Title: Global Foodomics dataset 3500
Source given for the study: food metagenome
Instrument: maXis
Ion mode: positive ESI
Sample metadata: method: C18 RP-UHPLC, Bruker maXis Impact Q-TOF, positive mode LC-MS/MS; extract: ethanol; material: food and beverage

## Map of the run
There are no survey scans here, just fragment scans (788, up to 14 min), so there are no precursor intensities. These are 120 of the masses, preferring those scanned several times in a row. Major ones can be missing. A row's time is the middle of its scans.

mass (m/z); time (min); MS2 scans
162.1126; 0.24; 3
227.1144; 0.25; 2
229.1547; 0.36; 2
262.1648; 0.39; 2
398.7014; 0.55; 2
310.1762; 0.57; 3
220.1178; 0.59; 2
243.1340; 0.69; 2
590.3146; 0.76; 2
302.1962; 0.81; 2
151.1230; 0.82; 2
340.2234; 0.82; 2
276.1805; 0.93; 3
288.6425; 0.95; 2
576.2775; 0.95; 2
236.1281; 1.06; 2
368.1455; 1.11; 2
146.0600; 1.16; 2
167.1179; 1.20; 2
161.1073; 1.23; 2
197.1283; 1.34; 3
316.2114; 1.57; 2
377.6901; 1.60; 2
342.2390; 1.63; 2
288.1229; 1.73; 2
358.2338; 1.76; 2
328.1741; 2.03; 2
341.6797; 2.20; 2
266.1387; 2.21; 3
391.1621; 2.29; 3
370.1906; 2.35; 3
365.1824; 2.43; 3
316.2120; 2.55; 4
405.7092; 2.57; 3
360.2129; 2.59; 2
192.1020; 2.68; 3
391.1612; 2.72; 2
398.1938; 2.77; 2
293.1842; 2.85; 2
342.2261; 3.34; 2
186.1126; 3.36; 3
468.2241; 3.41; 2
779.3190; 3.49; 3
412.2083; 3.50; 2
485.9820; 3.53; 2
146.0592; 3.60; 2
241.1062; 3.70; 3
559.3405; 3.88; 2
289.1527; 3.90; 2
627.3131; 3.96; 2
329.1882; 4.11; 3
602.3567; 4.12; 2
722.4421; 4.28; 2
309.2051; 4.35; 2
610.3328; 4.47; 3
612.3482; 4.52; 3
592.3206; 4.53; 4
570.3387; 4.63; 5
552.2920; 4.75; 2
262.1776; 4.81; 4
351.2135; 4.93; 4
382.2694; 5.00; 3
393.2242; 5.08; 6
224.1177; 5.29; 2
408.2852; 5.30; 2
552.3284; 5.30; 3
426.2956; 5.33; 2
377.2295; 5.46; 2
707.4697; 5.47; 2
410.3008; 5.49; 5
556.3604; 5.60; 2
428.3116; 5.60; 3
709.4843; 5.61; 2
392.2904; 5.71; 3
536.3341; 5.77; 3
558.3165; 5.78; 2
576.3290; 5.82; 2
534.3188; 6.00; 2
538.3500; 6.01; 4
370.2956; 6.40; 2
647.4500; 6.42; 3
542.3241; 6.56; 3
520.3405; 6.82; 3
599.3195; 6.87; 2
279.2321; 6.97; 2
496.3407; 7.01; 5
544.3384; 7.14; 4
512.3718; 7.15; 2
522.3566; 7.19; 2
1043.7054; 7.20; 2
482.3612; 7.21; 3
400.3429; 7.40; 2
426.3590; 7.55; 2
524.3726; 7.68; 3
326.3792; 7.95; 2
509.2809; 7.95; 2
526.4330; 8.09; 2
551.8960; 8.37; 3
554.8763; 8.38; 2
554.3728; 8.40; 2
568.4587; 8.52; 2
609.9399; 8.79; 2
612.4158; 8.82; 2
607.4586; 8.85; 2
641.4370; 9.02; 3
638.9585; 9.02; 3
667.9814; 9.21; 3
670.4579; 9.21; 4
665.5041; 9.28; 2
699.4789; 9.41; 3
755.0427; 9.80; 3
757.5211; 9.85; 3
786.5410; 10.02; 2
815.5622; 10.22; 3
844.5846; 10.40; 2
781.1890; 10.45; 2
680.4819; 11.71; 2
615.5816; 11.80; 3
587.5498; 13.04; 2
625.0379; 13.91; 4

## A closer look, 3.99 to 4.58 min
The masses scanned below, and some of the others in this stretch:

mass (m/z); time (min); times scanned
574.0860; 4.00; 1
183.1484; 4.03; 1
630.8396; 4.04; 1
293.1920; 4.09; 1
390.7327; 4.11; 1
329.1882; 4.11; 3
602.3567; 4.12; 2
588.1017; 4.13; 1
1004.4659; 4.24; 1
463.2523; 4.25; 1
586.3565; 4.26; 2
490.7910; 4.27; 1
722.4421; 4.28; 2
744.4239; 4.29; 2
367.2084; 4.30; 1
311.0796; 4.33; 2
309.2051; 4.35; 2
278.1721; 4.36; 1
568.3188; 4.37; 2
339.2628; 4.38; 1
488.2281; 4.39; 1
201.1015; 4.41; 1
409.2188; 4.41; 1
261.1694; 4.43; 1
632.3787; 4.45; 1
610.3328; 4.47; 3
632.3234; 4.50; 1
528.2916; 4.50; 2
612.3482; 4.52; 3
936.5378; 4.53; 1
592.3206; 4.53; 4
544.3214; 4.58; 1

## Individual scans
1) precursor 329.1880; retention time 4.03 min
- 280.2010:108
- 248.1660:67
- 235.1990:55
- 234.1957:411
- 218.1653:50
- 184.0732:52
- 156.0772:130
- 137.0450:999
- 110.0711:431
Ion formula probably C19H25N2O3+. This scan alone may not settle the call. Some main peaks are unassigned, so the spectrum may be mixed.

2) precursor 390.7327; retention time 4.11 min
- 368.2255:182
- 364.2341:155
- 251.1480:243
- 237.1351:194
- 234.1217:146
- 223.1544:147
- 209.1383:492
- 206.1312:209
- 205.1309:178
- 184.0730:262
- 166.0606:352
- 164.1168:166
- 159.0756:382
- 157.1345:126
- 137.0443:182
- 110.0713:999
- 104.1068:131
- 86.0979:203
Fragments with one fitting formula: 157.1345 C8H17N2O+, 110.0713 C5H8N3+, 104.1068 C5H14NO+. Commonly read as 110.0713 (histidine immonium), though other structures fit. Formula: undetermined. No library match.

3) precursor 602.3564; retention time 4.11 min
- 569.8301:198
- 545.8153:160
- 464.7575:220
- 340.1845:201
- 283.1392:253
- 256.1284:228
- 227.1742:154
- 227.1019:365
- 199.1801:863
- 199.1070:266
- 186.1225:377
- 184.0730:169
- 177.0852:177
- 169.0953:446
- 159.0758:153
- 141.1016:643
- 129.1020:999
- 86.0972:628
Fragments with one fitting formula: 86.0972 C5H12N+. Formula: undetermined. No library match.

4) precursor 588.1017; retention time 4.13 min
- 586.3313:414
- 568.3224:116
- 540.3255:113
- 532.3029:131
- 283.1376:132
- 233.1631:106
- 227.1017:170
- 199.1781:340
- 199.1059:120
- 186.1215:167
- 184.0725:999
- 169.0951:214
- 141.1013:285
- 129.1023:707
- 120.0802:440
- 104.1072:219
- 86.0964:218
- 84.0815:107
Fragments with one fitting formula: 104.1072 C5H14NO+, 86.0964 C5H12N+, 84.0815 C5H10N+. Commonly read as 104.1072 (choline), though other structures fit. Formula: undetermined. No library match.

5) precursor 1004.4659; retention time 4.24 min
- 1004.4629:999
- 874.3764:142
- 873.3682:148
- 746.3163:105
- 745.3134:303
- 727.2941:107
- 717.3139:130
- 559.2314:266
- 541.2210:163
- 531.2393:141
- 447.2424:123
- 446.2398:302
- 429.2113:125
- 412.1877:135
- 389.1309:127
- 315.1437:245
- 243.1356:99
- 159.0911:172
Formula: undetermined. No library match.

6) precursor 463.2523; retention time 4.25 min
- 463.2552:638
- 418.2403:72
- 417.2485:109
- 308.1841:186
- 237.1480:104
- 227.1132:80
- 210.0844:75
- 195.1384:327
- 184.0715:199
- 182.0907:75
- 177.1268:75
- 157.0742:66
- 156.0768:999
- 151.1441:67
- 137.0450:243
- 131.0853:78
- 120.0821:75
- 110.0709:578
Mass differences fit CH2O2 to 417.2485. Fragments with one fitting formula: 156.0768 C6H10N3O2+, 131.0853 C10H11+, 110.0709 C5H8N3+. Commonly read as 110.0709 (histidine immonium), though other structures fit. Formula: undetermined. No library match.

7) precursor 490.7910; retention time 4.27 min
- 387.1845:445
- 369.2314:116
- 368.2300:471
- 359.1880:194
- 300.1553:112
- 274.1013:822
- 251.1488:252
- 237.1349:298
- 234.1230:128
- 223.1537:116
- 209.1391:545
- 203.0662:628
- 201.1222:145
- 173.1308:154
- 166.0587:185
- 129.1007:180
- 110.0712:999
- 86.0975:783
Fragments with one fitting formula: 110.0712 C5H8N3+, 86.0975 C5H12N+. Commonly read as 110.0712 (histidine immonium), though other structures fit. Formula: undetermined. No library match.

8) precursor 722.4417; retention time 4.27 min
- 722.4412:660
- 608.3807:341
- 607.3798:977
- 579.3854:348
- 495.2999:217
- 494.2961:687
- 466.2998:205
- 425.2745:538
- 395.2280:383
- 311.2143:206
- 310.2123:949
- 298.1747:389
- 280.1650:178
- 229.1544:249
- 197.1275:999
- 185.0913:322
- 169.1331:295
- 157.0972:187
Formula: undetermined. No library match.

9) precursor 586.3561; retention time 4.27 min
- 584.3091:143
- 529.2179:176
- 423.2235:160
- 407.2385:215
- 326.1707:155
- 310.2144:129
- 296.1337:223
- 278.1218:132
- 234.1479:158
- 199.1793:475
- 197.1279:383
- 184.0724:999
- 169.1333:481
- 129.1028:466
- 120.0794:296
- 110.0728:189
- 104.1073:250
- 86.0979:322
Fragments with one fitting formula: 129.1028 C6H13N2O+, 104.1073 C5H14NO+. Commonly read as 104.1073 (choline), though other structures fit. Formula: undetermined. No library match.

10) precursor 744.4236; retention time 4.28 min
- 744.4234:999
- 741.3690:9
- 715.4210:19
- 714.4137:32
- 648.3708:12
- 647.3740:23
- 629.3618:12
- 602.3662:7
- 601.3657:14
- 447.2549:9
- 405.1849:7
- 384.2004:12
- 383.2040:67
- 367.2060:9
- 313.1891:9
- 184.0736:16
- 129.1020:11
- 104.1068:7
Mass differences fit CH2O to 714.4137. Fragments with one fitting formula: 104.1068 C5H14NO+. Formula: undetermined. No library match.

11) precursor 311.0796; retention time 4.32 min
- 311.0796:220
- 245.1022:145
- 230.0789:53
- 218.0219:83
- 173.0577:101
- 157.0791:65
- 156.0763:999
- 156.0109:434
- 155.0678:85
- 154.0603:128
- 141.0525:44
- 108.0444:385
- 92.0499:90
Ion formula C12H15N4O4S+; adduct and structure open. Class: Benzene and substituted derivatives.
Assigned peaks: m/z 92.0499 C6H6N+; m/z 108.0444 C6H6NO+; m/z 156.0763 C6H10N3O2+; m/z 311.0796 C12H15N4O4S+ (precursor)

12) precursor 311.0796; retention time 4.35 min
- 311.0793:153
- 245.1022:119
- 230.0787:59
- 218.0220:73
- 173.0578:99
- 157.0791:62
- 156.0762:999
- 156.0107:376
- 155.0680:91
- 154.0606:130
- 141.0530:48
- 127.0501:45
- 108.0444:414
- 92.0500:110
Ion formula C12H15N4O4S+; adduct and structure open. Class: Benzene and substituted derivatives.
Assigned peaks: m/z 92.0500 C6H6N+; m/z 108.0444 C6H6NO+; m/z 127.0501 C5H7N2O2+; m/z 154.0606 C6H8N3O2+; m/z 156.0107 C4H4N4OS+•; m/z 156.0762 C6H10N3O2+; m/z 311.0793 C12H15N4O4S+ (precursor)

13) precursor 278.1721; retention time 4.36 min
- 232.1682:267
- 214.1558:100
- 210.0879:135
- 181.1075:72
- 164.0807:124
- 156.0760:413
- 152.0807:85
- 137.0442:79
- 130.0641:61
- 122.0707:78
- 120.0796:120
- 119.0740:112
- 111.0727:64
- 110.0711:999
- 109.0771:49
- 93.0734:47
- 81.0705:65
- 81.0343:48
Mass differences fit CH2O2 to 232.1682, CH2O2 + H2O to 214.1558. Fragments with one fitting formula: 81.0705 C6H9+. Formula: undetermined. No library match.

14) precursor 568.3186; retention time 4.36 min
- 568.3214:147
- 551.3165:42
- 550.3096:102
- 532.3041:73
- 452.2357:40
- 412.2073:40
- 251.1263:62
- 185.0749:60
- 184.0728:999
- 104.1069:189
Mass differences fit H2O to 550.3096. Fragments with one fitting formula: 104.1069 C5H14NO+. Commonly read as 104.1069 (choline), though other structures fit. Formula: undetermined. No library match.

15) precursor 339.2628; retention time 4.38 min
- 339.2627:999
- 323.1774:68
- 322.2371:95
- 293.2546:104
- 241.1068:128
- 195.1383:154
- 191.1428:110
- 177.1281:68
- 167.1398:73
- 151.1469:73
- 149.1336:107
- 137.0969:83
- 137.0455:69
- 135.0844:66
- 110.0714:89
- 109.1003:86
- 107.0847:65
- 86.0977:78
Mass differences fit NH3 to 322.2371. Fragments with one fitting formula: 137.0969 C9H13O+, 110.0714 C5H8N3+. Commonly read as 110.0714 (histidine immonium), though other structures fit. Formula: undetermined. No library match.

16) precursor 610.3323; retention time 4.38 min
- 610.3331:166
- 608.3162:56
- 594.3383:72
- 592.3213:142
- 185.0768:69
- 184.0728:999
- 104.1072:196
Mass differences fit H2O to 592.3213. Fragments with one fitting formula: 104.1072 C5H14NO+. Commonly read as 104.1072 (choline), though other structures fit. Candidate ion formulas, none certain: C34H48N3O5S+ 0.14. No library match.

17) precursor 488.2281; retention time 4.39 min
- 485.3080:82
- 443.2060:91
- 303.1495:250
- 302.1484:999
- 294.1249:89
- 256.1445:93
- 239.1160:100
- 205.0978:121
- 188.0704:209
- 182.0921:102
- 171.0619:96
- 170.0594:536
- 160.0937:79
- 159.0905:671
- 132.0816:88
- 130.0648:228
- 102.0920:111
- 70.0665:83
Ion formula C27H30N5O4+; adduct and structure open.

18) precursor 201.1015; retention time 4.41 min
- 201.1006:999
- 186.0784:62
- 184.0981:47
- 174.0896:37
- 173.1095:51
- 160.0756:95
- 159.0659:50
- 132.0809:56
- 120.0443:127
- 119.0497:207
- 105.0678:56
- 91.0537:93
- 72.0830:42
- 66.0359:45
Candidate ion formulas, none certain: C12H13N2O+ 0.54. If right, neutral C12H12N2O, [M+H]+. Assuming C12H13N2O+: assigned ions: 160.0756 C10H10NO+, 132.0809 C9H10N+, 120.0443 C7H6NO+, 119.0497 C8H7O+, 91.0537 C7H7+. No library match.

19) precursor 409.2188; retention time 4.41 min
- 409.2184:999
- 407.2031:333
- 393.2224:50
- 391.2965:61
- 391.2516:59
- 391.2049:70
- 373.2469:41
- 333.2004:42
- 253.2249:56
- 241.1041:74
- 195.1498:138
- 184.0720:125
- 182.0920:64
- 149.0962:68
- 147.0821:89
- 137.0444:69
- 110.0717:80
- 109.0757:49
Fragments with one fitting formula: 109.0757 C6H9N2+. Formula: undetermined. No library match.

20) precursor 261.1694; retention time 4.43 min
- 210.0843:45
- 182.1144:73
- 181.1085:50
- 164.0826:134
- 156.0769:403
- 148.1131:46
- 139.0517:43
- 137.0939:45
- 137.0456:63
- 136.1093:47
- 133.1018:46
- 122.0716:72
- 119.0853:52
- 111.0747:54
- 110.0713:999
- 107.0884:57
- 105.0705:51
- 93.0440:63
Fragments with one fitting formula: 110.0713 C5H8N3+, 105.0705 C8H9+. Commonly read as 110.0713 (histidine immonium), though other structures fit. Formula: undetermined. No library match.

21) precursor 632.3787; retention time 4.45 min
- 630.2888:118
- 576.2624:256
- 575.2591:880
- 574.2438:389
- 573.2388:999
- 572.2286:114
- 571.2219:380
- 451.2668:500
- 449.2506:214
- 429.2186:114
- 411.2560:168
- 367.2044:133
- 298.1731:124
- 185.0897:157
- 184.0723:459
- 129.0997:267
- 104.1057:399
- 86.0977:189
Formula: undetermined. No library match.

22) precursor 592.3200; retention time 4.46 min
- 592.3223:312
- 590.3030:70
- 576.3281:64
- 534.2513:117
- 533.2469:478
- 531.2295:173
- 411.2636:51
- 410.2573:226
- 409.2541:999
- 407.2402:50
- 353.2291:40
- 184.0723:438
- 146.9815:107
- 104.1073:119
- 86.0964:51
Tentatively the lipid LPC 18:1;O3 (C26H52NO10P, [M+Na]+). Another ion of the same compound would help confirm this.
Assigned peaks: m/z 86.0964 C5H12N+; m/z 104.1073 C5H14NO+; m/z 146.9815 C2H5NaO4P+; m/z 353.2291 C18H34NaO5+; m/z 533.2469 C23H43NaO10P+; m/z 592.3223 C26H52NNaO10P+ (precursor)

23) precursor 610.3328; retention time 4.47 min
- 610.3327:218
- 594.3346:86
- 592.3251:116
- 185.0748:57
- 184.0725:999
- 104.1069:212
Level 4: C32H41F2N7O3 | [M+H]+.
Assigned peaks: m/z 104.1069 C5H14NO+; m/z 592.3251 C32H40F2N7O2+; m/z 610.3327 C32H42F2N7O3+ (precursor)

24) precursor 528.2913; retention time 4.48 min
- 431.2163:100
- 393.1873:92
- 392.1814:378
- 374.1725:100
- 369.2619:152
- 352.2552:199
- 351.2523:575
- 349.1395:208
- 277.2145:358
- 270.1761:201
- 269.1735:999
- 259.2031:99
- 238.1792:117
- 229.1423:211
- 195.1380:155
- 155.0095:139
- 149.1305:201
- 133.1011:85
Fragments with one fitting formula: 133.1011 C10H13+. Formula: undetermined. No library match.

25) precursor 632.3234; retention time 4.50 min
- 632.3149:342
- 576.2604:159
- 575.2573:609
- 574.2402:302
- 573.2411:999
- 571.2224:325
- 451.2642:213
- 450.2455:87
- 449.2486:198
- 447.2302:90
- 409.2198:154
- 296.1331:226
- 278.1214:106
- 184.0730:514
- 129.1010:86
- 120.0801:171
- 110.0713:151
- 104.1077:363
Fragments with one fitting formula: 110.0713 C5H8N3+, 104.1077 C5H14NO+. Commonly read as 110.0713 (histidine immonium), 104.1077 (choline), though other structures fit. Formula: undetermined. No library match.

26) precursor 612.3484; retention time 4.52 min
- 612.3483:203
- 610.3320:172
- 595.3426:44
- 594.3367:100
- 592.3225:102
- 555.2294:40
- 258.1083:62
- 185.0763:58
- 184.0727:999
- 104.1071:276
Formula only (level 4): C32H43F2N7O3, [M+H]+.
Assigned peaks: m/z 104.1071 C5H14NO+; m/z 258.1083 C16H14F2N+; m/z 594.3367 C32H42F2N7O2+; m/z 612.3483 C32H44F2N7O3+ (precursor)

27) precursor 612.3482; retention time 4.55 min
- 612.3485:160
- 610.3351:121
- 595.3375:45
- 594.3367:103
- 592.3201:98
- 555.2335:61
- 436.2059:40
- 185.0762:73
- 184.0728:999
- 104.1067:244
Ion C32H44F2N7O3+; neutral C32H43F2N7O3, RDBE 14; structure open.
Assigned peaks: m/z 104.1067 C5H14NO+; m/z 594.3367 C32H42F2N7O2+; m/z 612.3485 C32H44F2N7O3+ (precursor)

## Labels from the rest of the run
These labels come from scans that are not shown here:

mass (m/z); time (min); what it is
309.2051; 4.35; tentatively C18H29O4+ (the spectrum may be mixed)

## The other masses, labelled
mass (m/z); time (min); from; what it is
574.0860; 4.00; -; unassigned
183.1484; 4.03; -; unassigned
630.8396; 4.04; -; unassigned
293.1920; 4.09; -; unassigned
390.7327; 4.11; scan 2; unassigned
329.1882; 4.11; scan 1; tentatively C19H25N2O3+ (the spectrum may be mixed)
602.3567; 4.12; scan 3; unassigned
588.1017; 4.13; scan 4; unassigned
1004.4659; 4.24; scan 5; unassigned
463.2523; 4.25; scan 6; unassigned
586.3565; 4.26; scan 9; unassigned
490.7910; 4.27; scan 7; unassigned
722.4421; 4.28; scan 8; unassigned
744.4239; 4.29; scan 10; unassigned
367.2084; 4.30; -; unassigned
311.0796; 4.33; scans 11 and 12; C12H15N4O4S+
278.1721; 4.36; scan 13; unassigned
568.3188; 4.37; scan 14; unassigned
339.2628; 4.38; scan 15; unassigned
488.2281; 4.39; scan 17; probably C27H30N5O4+
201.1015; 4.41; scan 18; unassigned
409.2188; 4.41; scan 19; unassigned
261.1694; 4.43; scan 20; unassigned
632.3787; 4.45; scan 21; unassigned
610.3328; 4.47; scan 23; probably C32H41F2N7O3 [M+H]+
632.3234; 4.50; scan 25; unassigned
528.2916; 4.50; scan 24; unassigned
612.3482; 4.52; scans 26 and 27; probably C32H43F2N7O3 [M+H]+
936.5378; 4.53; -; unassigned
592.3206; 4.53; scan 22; tentatively LPC 18:1;O3, C26H52NO10P [M+Na]+
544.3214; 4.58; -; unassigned